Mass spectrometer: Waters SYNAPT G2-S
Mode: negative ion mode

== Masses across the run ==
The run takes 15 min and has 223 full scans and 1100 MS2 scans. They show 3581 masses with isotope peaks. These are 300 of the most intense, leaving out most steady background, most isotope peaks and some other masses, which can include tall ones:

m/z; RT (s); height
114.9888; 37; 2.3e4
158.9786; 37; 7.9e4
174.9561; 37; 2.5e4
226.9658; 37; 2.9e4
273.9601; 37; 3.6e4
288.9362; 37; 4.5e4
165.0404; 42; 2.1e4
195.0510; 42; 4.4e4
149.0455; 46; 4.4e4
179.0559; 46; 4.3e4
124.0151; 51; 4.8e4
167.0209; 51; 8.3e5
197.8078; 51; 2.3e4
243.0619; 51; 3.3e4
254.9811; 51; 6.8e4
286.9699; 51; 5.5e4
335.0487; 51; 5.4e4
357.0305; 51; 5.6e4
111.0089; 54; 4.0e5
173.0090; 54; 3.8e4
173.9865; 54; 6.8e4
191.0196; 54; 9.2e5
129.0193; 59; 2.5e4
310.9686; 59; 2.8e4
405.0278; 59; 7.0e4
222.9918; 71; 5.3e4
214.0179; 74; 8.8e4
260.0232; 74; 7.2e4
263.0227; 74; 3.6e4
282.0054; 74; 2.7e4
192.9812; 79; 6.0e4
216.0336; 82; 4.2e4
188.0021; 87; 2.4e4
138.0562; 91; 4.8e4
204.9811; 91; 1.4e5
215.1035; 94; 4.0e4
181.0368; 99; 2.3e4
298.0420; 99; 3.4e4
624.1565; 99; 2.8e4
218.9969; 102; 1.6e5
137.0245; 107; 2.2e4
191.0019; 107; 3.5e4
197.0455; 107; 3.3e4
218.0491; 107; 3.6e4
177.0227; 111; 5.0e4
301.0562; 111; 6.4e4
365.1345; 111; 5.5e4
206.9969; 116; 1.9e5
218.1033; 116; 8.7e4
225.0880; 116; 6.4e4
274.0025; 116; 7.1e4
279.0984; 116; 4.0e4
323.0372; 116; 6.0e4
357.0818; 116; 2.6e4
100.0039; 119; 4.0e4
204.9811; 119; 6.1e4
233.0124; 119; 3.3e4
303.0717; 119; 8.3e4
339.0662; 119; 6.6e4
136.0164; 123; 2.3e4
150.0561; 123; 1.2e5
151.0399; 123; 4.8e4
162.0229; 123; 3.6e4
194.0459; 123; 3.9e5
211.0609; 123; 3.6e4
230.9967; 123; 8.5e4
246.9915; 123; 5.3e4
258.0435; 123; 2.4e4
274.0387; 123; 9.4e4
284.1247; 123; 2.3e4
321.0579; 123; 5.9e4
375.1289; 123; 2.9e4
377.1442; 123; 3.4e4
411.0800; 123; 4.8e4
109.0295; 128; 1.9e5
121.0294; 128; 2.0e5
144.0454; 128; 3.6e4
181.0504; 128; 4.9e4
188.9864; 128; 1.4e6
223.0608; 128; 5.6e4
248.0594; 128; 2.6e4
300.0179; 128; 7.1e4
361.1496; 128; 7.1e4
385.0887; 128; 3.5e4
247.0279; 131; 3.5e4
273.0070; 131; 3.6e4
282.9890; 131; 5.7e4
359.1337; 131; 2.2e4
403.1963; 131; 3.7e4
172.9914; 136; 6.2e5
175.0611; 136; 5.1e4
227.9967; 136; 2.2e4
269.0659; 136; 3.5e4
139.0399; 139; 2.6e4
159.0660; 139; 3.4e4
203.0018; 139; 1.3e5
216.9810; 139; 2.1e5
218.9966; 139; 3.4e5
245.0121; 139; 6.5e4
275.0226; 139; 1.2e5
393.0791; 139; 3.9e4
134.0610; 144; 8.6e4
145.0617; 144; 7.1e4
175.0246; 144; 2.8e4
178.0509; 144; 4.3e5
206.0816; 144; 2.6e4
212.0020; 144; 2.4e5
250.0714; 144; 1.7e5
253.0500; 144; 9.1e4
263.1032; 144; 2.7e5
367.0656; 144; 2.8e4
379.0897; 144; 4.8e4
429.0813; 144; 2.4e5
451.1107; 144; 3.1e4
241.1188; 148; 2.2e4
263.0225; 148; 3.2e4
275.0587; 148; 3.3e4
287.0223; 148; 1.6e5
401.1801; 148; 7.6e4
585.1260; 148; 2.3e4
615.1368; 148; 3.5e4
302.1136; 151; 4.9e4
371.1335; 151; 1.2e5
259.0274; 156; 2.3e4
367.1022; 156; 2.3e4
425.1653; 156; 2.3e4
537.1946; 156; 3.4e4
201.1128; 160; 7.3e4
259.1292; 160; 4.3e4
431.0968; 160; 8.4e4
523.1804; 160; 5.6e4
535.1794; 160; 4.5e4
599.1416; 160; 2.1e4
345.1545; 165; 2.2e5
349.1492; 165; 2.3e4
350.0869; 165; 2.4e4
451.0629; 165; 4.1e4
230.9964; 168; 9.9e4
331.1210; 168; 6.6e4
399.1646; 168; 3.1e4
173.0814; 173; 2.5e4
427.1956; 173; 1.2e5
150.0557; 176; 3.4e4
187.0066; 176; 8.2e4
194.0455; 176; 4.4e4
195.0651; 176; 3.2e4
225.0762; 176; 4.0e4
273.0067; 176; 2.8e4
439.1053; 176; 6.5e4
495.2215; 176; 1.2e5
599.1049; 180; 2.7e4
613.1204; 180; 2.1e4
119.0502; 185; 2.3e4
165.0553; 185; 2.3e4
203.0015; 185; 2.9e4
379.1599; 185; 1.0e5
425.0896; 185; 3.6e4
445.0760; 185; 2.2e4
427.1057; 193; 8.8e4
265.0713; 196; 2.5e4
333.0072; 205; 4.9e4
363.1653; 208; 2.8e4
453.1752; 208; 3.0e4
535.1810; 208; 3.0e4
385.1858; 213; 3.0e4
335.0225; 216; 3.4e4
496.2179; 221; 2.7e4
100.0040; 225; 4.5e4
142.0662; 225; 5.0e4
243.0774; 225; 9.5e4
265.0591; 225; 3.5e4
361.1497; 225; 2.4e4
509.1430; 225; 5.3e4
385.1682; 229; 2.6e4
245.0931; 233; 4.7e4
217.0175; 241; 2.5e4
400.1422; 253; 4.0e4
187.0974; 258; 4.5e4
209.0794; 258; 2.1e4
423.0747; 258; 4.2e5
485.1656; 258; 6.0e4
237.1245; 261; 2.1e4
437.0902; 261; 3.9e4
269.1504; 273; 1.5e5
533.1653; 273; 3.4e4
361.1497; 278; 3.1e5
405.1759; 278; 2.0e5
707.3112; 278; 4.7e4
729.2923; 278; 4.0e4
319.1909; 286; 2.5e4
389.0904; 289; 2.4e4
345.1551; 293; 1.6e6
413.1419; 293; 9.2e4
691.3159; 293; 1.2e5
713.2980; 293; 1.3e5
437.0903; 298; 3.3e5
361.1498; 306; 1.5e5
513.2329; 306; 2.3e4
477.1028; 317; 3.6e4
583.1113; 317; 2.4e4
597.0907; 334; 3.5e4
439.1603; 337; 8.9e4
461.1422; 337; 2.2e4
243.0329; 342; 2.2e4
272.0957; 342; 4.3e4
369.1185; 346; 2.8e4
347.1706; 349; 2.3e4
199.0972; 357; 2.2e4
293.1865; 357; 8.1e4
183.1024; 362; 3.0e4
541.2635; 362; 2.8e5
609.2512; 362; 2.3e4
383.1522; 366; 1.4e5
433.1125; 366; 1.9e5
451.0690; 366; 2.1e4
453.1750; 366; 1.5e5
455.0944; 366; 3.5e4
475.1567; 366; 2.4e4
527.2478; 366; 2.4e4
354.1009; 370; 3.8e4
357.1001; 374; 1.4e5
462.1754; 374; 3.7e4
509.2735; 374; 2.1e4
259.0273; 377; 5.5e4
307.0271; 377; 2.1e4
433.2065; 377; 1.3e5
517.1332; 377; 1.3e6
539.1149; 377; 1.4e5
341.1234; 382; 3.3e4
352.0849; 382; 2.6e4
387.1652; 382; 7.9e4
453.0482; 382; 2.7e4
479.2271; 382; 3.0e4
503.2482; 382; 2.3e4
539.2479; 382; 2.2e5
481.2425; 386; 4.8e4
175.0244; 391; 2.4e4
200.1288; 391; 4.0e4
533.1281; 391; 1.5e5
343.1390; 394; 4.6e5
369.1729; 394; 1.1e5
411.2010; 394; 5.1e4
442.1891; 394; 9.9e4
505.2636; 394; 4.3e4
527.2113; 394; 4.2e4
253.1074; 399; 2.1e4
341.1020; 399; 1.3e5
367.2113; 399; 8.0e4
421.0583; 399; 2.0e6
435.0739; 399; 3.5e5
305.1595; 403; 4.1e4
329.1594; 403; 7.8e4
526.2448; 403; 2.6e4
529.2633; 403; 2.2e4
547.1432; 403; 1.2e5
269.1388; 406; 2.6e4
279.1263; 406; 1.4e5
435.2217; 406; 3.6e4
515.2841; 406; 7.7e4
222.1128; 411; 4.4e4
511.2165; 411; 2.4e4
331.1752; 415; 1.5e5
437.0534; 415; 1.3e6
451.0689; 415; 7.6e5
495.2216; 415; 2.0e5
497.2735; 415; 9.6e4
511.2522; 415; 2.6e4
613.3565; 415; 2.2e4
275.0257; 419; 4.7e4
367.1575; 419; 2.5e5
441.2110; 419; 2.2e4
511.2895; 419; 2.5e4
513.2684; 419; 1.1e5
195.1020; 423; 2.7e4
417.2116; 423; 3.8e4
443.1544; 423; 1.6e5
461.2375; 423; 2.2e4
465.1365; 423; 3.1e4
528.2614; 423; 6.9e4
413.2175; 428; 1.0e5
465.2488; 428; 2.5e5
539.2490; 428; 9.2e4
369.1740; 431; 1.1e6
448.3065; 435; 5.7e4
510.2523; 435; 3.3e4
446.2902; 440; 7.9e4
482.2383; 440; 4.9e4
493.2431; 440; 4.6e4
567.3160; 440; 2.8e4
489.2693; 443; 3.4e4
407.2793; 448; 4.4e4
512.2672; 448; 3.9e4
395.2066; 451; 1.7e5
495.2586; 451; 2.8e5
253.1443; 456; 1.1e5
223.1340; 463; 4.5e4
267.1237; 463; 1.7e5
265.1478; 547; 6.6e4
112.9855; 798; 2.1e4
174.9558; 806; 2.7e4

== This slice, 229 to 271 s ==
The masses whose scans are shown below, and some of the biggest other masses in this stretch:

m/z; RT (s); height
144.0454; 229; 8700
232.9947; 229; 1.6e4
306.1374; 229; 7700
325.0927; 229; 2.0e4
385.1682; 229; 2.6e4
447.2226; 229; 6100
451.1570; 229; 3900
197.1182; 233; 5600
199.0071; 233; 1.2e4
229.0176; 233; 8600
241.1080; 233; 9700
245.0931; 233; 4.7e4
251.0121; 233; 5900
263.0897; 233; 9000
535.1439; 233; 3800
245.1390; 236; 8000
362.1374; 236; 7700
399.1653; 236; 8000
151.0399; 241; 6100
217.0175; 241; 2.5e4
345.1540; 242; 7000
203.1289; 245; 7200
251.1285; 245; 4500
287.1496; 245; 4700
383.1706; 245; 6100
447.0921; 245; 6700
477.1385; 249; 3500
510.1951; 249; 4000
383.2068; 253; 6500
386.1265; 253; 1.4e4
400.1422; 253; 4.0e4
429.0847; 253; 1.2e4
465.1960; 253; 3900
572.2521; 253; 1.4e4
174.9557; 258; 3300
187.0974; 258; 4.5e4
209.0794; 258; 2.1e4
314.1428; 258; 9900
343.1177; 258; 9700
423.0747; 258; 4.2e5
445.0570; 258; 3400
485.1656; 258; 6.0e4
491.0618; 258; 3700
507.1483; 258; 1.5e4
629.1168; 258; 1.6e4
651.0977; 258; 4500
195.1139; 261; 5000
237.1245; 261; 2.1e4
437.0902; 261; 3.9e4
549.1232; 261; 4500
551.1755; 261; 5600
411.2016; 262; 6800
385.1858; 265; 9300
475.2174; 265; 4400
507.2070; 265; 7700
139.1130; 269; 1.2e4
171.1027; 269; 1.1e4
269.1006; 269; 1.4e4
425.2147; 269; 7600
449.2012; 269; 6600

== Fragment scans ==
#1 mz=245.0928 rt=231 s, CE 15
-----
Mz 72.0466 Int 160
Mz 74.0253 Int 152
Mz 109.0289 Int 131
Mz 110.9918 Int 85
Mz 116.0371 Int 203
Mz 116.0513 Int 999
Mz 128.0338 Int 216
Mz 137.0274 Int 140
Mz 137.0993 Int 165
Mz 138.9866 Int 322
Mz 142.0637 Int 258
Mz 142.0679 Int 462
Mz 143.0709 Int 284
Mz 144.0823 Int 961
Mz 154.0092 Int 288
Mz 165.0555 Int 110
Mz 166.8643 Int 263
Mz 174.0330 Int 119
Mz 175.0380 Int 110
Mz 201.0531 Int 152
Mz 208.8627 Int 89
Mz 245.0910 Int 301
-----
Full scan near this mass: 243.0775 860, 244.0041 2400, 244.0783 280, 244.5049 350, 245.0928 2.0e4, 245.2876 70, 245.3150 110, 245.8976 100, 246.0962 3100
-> C13H13N2O3-; most likely C13H14N2O3 as [M-H]-. No structure assigned.
Peaks: 245.0910 = precursor; 165.0555 = C9H9O3- (loss of C4H4N2); 144.0823 = C10H10N-; 116.0513 = C8H6N-; 109.0289 = C6H5O2-; 74.0253 = C2H4NO2-; 72.0466 = C3H6NO-

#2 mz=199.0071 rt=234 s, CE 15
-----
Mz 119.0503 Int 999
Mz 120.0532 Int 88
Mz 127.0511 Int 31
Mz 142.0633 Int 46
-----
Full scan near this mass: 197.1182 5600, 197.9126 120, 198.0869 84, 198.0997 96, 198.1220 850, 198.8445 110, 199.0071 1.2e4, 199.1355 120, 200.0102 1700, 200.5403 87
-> Ion formula probably C8H7O4S-. This ion alone may not settle the call.
Peaks: 119.0503 = C8H7O- (loss of SO3)

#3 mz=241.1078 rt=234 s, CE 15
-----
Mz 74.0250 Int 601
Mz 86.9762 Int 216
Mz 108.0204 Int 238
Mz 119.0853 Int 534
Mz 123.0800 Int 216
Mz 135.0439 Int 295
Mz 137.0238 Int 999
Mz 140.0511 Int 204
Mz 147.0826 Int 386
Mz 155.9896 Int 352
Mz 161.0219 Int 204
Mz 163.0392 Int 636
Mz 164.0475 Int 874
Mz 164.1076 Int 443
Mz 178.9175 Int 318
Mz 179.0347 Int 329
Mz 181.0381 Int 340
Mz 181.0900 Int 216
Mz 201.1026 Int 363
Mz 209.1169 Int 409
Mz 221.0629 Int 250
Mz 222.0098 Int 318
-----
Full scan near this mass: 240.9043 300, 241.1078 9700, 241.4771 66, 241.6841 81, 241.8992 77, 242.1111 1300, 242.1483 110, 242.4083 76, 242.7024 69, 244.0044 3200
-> Ion formula probably C12H17O5-.

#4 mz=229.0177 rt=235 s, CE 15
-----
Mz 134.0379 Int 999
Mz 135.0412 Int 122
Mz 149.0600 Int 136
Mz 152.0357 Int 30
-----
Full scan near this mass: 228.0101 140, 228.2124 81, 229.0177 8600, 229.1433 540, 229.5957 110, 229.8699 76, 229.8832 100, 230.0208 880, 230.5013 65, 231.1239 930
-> C9H9O5S-; most likely C9H10O5S as [M-H]-. No structure assigned. Class: Organic sulfuric acids and derivatives.
Candidates for C9H10O5S [M-H]-, with the chance of each: 46% 4-vinylguaiacol sulfate, C=Cc1ccc(OS(=O)(=O)O)c(OC)c1; 54% none of these
Peaks: 149.0600 = C9H9O2- (loss of SO3)

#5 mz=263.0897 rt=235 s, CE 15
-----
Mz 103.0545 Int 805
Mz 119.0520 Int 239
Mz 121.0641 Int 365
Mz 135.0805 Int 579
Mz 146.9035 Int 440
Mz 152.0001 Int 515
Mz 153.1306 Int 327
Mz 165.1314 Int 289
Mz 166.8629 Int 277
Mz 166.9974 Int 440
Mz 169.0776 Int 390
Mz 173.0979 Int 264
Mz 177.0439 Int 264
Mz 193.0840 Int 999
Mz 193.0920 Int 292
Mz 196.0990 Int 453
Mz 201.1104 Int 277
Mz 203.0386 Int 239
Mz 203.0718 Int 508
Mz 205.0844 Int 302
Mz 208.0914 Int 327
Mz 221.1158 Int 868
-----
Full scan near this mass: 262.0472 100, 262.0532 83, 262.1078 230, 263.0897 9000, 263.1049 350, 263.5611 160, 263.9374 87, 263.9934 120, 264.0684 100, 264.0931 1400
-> Ion formula probably C12H16NaO5-. This ion alone may not settle the call. Much of the strong signal is not assigned to this ion.

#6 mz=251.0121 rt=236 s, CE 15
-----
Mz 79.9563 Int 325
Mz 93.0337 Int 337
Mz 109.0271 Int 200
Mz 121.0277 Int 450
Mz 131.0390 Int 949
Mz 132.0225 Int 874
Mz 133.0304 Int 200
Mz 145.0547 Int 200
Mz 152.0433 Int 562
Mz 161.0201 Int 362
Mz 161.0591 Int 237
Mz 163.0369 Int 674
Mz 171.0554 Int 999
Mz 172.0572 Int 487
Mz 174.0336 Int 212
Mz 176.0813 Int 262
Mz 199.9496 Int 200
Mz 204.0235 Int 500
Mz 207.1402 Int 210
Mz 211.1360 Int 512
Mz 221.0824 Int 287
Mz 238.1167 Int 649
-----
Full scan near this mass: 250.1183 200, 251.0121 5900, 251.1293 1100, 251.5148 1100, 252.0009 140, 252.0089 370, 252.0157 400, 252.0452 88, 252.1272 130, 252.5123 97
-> Mass differences fit SO3 to 171.0554. Ranked ion formulas (unconfirmed): C10H7N2O4S- 0.14.

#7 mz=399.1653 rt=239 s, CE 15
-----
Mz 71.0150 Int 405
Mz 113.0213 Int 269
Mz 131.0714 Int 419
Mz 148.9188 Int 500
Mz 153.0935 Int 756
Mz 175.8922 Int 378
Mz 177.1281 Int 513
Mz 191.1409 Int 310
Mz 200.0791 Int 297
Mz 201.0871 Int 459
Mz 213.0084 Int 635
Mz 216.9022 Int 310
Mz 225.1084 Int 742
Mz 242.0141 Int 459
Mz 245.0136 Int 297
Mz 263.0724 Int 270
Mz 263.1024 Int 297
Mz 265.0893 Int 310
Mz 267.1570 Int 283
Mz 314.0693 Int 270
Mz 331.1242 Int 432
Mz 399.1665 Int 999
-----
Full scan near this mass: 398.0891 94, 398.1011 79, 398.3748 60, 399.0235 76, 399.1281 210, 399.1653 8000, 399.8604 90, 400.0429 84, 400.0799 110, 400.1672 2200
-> No confident match or formula.

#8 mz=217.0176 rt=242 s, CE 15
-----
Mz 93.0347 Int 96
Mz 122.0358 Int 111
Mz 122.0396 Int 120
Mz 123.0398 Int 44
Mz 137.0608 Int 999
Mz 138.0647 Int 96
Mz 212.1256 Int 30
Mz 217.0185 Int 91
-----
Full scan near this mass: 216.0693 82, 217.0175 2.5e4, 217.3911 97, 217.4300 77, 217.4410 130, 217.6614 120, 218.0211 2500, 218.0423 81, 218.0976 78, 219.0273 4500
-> C8H9O5S-; most likely C8H10O5S as [M-H]-. No structure assigned. Class: Organic sulfuric acids and derivatives. This scan alone may not settle the call.
Candidates for C8H10O5S [M-H]-, with the chance of each: 14% (5-ethyl-2-hydroxyphenyl)oxidanesulfonic acid, CCc1ccc(O)c(OS(=O)(=O)O)c1; 7% 2-methoxy-4-methylphenol sulfate, COc1cc(C)ccc1OS(=O)(=O)O; 79% none of these
Peaks: 217.0185 = precursor; 137.0608 = C8H9O2- (loss of SO3); 93.0347 = C6H5O-

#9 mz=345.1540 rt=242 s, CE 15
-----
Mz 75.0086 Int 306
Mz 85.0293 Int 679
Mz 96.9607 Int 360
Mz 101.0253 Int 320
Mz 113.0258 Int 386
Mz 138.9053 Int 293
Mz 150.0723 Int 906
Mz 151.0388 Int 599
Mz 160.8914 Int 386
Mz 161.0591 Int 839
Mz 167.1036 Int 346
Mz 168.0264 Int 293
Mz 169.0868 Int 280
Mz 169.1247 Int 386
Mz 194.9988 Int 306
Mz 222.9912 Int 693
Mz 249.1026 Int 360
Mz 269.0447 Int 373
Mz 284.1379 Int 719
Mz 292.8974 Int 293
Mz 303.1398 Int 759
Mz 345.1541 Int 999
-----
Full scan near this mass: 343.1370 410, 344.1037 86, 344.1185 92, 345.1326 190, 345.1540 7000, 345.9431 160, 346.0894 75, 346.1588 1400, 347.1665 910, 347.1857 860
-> Ion formula probably C16H25O8-. This scan alone may not settle the call. Much of the strong signal is not assigned to this ion.

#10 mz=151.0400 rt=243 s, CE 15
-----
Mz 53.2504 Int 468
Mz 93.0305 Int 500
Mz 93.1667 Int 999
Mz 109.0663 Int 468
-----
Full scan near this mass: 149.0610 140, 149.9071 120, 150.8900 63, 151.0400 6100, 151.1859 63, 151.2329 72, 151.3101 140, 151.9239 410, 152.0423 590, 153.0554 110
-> Ion formula probably C8H7O3-. May be an in-source fragment. Much of the strong signal is not assigned to this ion.

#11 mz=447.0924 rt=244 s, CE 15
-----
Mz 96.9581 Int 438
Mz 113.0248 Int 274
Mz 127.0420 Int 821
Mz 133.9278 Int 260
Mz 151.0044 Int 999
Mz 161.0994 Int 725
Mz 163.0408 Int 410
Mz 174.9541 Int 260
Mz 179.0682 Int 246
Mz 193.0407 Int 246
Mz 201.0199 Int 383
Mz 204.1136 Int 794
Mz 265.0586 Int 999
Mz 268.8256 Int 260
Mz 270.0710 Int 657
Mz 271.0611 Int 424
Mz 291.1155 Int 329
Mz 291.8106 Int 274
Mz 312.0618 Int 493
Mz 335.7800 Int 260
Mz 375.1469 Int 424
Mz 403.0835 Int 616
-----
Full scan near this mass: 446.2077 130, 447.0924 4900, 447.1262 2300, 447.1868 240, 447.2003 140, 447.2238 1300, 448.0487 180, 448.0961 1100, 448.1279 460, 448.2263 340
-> C21H19O11-; most likely C21H20O11 as [M-H]-. No structure assigned. The spectrum may be mixed.

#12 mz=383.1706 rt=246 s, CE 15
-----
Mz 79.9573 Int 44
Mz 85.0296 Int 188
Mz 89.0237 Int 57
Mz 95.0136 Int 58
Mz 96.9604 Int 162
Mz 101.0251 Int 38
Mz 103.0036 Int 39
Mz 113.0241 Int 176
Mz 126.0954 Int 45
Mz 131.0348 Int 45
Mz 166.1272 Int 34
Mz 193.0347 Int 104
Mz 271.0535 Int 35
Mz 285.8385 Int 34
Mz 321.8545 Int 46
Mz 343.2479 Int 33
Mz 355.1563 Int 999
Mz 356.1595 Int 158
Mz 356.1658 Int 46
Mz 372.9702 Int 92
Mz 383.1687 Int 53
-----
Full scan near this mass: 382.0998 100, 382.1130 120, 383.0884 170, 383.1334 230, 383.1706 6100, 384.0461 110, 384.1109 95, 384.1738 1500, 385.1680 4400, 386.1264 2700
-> Ion formula probably C19H27O8-. Much of the strong signal is not assigned to this ion.

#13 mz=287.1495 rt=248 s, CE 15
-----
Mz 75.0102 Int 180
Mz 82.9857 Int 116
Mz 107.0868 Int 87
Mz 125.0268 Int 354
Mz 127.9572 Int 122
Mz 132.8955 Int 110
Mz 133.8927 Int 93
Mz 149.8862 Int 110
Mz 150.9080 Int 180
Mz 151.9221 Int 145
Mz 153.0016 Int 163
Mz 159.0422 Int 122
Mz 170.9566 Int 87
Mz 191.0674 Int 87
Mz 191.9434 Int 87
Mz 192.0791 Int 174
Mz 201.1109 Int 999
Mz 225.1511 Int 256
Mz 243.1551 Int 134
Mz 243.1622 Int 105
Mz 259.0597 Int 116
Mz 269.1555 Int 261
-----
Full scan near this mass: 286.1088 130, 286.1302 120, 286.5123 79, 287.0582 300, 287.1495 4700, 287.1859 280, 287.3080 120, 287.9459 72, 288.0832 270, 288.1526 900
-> Ion formula probably C14H23O6-. This scan alone may not settle the call. Much of the strong signal is not assigned to this ion.

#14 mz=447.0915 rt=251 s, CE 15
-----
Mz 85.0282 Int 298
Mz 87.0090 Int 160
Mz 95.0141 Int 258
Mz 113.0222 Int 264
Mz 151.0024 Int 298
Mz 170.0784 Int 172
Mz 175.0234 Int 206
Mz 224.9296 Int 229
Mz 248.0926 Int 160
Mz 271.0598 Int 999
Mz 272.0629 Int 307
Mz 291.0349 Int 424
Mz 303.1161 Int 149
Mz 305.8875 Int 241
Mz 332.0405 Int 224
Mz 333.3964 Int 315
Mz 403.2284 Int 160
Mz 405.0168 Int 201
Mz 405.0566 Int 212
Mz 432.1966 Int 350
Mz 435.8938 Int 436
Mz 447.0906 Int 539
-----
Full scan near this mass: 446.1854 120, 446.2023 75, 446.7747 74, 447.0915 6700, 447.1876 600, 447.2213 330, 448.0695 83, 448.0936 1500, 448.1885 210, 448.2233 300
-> C21H19O11-; most likely C21H20O11 as [M-H]-. No structure assigned.

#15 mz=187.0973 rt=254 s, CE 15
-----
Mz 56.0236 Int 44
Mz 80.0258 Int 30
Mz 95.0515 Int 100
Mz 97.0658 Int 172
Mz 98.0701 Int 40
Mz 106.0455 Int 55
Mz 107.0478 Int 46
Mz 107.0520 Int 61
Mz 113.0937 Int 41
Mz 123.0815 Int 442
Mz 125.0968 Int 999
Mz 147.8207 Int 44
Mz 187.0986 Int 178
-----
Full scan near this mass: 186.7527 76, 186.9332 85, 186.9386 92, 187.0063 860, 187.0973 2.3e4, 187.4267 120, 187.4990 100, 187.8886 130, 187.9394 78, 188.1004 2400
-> [M-H]-, C9H16O4, O=C(O)CCCCCCCC(=O)O, Azelaic acid [level 2] In shorthand, FA 9:1;O2. Stereochemistry is not determined. Compound class: Lipids and lipid-like molecules > Fatty Acyls.
Peaks: 187.0986 = precursor; 125.0968 = C8H13O- (loss of CH2O3); 123.0815 = C8H11O- (loss of CH2O2 + H2O); 97.0658 = C6H9O- (loss of C3H6O3); 95.0515 = C6H7O- (loss of C3H8O3)

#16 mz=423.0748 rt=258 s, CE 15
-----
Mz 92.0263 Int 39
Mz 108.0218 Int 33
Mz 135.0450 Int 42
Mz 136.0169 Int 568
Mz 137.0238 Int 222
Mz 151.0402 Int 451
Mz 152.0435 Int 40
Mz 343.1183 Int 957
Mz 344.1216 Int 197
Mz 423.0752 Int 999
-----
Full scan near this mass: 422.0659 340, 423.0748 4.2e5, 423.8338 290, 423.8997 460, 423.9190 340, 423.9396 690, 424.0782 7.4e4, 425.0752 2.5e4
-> C19H19O9S-; most likely C19H20O9S as [M-H]-. No structure assigned. Class: Furanoid lignans.
Peaks: 423.0752 = precursor; 343.1183 = C19H19O6- (loss of SO3); 151.0402 = C8H7O3-; 137.0238 = C7H5O3-; 135.0450 = C8H7O2-

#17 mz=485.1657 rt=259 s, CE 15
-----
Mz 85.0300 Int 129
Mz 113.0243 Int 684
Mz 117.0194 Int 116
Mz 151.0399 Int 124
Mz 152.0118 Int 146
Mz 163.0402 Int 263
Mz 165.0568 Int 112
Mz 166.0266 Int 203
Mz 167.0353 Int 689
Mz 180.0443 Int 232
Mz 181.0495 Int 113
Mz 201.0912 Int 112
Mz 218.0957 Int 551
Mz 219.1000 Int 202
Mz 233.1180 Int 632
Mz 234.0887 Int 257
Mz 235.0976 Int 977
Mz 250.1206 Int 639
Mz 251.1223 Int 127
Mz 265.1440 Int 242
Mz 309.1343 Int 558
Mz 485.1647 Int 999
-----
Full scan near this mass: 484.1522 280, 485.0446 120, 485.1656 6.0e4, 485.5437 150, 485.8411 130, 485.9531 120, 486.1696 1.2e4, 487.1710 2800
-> C22H29O12-; most likely C22H30O12 as [M-H]-. No structure assigned.
Peaks: 485.1647 = precursor; 309.1343 = C16H21O6-; 265.1440 = C15H21O4-; 235.0976 = C13H15O4-; 233.1180 = C14H17O3-; 201.0912 = C13H13O2-; 167.0353 = C8H7O4-; 165.0568 = C9H9O3-; 163.0402 = C9H7O3-; 151.0399 = C8H7O3-; 117.0194 = C4H5O4-; 113.0243 = C5H5O3-; 85.0300 = C4H5O2-

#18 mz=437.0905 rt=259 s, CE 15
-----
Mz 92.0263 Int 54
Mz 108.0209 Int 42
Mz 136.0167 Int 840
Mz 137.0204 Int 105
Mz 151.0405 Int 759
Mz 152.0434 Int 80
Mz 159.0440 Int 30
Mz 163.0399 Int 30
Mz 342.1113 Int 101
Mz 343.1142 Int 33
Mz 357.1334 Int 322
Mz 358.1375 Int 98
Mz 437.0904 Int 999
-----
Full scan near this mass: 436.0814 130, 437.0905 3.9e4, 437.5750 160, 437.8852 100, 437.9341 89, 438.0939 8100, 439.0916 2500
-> [M-H]- of C20H22O9S; a weak lead is COc1cc(C2OCC3C(c4ccc(OS(=O)(=O)O)c(OC)c4)OCC23)ccc1O or something close to it. Class: Furanoid lignans.
Candidates for C20H22O9S [M-H]-, with the chance of each: 39% COc1cc(C2OCC3C(c4ccc(OS(=O)(=O)O)c(OC)c4)OCC23)ccc1O; 61% none of these
Peaks: 437.0904 = precursor; 357.1334 = C20H21O6- (loss of SO3); 151.0405 = C8H7O3-

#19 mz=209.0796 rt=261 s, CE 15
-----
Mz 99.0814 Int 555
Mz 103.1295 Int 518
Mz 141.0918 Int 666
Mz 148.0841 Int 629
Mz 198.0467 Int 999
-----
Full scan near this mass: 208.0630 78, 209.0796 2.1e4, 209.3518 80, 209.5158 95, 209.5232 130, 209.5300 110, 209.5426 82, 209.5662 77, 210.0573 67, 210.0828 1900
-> Appears at about the same time as scan 15, and the two masses fit one molecule, C9H16O4, as [M-H]- there and [M+Na-2H]- here. That would make the ion C9H14NaO4-.

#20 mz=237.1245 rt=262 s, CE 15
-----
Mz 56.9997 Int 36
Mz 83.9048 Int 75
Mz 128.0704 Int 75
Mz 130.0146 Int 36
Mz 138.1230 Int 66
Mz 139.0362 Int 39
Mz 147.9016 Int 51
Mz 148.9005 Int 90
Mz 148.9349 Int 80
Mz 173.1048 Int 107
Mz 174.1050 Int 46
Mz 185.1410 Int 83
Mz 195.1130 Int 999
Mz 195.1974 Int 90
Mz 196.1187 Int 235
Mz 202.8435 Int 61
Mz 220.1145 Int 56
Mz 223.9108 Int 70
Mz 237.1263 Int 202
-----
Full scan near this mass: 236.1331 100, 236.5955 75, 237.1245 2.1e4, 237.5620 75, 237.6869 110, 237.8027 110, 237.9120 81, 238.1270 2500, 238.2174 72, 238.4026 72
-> C12H17N2O3-; most likely C12H18N2O3 as [M-H]-. No structure assigned. This scan alone may not settle the call.
Peaks: 237.1263 = precursor; 195.1130 = C10H15N2O2- (loss of C2H2O); 128.0704 = C6H10NO2-

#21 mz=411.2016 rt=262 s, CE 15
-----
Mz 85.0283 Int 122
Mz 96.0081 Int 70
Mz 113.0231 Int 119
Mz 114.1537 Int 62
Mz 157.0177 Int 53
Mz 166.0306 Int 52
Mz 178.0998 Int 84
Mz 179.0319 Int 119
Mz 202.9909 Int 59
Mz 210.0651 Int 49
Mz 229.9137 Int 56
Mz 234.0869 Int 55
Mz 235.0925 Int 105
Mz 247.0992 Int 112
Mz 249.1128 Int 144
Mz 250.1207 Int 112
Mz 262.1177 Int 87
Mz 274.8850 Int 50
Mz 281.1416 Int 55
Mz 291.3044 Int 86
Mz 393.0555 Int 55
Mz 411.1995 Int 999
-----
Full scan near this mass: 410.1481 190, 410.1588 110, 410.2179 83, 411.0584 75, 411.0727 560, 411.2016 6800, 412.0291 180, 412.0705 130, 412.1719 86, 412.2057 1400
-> Ion formula probably C21H31O8-.

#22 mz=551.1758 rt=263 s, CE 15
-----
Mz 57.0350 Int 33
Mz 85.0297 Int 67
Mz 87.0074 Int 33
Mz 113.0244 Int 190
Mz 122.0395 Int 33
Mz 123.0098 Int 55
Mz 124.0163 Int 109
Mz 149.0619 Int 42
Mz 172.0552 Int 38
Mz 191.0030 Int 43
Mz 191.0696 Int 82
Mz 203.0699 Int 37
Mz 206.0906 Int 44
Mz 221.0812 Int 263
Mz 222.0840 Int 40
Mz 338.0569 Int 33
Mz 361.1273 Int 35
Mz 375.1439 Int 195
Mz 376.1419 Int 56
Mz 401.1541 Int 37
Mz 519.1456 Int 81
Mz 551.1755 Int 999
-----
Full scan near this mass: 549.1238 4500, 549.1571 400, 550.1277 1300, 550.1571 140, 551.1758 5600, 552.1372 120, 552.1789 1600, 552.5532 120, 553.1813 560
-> Ion formula probably C26H31O13-.
Peaks: 551.1755 = precursor; 375.1439 = C20H23O7-; 361.1273 = C19H21O7-; 221.0812 = C12H13O4-; 203.0699 = C12H11O3-; 149.0619 = C9H9O2-; 113.0244 = C5H5O3-; 85.0297 = C4H5O2-; 57.0350 = C3H5O-

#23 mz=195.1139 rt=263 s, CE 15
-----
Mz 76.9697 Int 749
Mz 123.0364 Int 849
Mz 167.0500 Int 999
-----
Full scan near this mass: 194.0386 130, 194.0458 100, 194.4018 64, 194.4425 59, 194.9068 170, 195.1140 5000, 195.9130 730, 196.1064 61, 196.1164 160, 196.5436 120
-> Comes out with scan 20, whose fragments include this mass, so it may be a piece broken off in the ion source. Without that clue: Ion formula probably C10H15N2O2-. This scan alone may not settle the call. Much of the strong signal is not assigned to this ion.

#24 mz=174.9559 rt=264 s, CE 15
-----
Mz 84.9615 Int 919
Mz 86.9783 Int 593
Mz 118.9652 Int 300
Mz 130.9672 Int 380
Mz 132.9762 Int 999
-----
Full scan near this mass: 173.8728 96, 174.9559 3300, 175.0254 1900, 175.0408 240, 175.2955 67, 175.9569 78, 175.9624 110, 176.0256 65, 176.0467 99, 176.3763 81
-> Reads as inorganic or metal-containing ion. This scan alone may not settle the call.

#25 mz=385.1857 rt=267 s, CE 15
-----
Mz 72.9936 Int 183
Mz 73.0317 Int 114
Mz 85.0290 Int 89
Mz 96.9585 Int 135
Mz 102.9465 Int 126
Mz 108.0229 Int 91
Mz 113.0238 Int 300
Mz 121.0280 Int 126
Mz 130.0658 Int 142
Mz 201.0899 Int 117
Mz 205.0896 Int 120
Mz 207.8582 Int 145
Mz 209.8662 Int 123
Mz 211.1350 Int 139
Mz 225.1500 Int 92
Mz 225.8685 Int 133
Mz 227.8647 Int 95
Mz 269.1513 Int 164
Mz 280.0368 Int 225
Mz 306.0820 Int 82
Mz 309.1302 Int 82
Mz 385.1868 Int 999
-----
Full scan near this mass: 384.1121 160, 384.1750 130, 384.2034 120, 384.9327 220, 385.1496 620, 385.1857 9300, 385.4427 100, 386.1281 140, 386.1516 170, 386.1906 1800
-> Unassigned.

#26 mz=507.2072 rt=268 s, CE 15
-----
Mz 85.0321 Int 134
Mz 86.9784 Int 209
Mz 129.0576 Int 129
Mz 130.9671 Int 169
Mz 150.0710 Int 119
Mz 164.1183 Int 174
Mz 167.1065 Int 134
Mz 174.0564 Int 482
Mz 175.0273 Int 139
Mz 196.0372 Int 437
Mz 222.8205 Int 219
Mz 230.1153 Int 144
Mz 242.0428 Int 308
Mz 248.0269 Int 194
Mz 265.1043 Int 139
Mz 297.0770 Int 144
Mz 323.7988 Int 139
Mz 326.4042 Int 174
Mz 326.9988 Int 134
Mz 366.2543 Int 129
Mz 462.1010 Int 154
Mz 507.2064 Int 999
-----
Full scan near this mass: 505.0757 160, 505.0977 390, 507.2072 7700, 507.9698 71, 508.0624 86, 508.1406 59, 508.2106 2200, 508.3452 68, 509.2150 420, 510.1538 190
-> No confident match or formula.

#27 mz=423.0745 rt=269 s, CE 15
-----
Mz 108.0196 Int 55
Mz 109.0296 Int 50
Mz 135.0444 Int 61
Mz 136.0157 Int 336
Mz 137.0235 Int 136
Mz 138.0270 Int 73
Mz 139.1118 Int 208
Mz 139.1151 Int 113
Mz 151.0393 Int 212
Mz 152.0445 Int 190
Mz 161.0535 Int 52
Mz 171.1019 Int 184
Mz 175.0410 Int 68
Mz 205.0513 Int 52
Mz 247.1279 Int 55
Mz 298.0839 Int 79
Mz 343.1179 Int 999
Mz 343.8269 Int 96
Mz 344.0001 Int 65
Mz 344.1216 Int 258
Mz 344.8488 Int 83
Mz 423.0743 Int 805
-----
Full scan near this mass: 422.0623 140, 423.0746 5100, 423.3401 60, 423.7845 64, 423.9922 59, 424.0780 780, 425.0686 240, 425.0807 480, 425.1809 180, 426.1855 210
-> C19H19O9S-; most likely C19H20O9S as [M-H]-. No structure assigned. Class: Furanoid lignans. This scan alone may not settle the call.
Peaks: 423.0743 = precursor; 343.1179 = C19H19O6- (loss of SO3); 205.0513 = C11H9O4-; 175.0410 = C10H7O3-; 151.0393 = C8H7O3-; 137.0235 = C7H5O3-; 135.0444 = C8H7O2-; 109.0296 = C6H5O2-

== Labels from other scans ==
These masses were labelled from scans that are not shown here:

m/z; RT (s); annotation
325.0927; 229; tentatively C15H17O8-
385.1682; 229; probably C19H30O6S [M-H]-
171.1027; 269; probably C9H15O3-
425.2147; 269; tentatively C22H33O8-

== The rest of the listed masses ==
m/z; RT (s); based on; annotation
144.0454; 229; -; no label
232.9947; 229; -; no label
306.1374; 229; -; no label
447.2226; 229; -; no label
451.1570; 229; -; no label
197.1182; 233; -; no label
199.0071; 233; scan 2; tentatively C8H7O4S-
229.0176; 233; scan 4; probably C9H10O5S [M-H]-
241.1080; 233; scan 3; tentatively C12H17O5-
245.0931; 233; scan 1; probably C13H14N2O3 [M-H]-
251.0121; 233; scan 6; no label
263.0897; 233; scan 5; tentatively C12H16NaO5- (the spectrum may be mixed)
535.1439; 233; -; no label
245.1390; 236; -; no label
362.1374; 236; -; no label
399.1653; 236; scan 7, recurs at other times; no label (perhaps background, or a peak's tail)
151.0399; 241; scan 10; tentatively C8H7O3- (the spectrum may be mixed)
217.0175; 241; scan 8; probably C8H10O5S [M-H]-
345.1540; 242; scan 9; tentatively C16H25O8- (the spectrum may be mixed)
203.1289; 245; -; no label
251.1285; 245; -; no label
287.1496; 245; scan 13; tentatively C14H23O6- (the spectrum may be mixed)
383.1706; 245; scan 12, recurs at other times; tentatively C19H27O8- (the spectrum may be mixed) (perhaps background, or a peak's tail)
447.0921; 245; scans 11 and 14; probably C21H20O11 [M-H]- (the spectrum may be mixed)
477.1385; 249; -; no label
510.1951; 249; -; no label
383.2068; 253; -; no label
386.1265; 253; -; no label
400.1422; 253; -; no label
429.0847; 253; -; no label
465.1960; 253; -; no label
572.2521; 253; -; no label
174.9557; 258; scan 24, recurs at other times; probably an inorganic or metal-containing ion (perhaps background, or a peak's tail)
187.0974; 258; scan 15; putatively Azelaic acid, C9H16O4 [M-H]-
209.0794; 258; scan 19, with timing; probably [M+Na-2H]- of the molecule that gives 187.0974 (putatively Azelaic acid)
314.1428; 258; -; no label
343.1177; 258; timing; probably an in-source fragment of the molecule that gives 423.0747 (C19H20O9S)
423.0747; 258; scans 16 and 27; probably C19H20O9S [M-H]-
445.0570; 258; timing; probably [M+Na-2H]- of the molecule that gives 423.0747 (C19H20O9S)
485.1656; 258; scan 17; probably C22H30O12 [M-H]-
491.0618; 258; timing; probably [M-H+HCOONa]- of the molecule that gives 423.0747 (C19H20O9S)
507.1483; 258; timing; probably [M+Na-2H]- of the molecule that gives 485.1656 (C22H30O12)
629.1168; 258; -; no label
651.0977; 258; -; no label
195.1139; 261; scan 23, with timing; C10H15N2O2-, probably an in-source fragment of the molecule that gives 237.1245 (C12H18N2O3)
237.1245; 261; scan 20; probably C12H18N2O3 [M-H]-
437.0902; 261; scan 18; tentatively COc1cc(C2OCC3C(c4ccc(OS(=O)(=O)O)c(OC)c4)OCC23)ccc1O or an isomer, C20H22O9S [M-H]-
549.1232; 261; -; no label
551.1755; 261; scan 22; tentatively C26H31O13-
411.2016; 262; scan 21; tentatively C21H31O8-
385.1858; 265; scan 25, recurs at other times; no label (perhaps background, or a peak's tail)
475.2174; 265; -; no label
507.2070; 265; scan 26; no label
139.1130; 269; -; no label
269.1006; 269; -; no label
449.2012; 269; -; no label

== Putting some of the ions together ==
- At 258 s, 2 masses probably come from one molecule, putatively Azelaic acid (C9H16O4): 187.0974 [M-H]- and 209.0794 [M+Na-2H]-.
- At 258 s, 4 masses probably come from one molecule, C19H20O9S: 423.0747 [M-H]-, 445.0570 [M+Na-2H]-, 491.0618 [M-H+HCOONa]- and 343.1177 fragment.
- At 258 s, 2 masses probably come from one molecule, C22H30O12: 485.1656 [M-H]- and 507.1483 [M+Na-2H]-.
- At 261 s, 2 masses probably come from one molecule, C12H18N2O3: 237.1245 [M-H]- and 195.1139 fragment.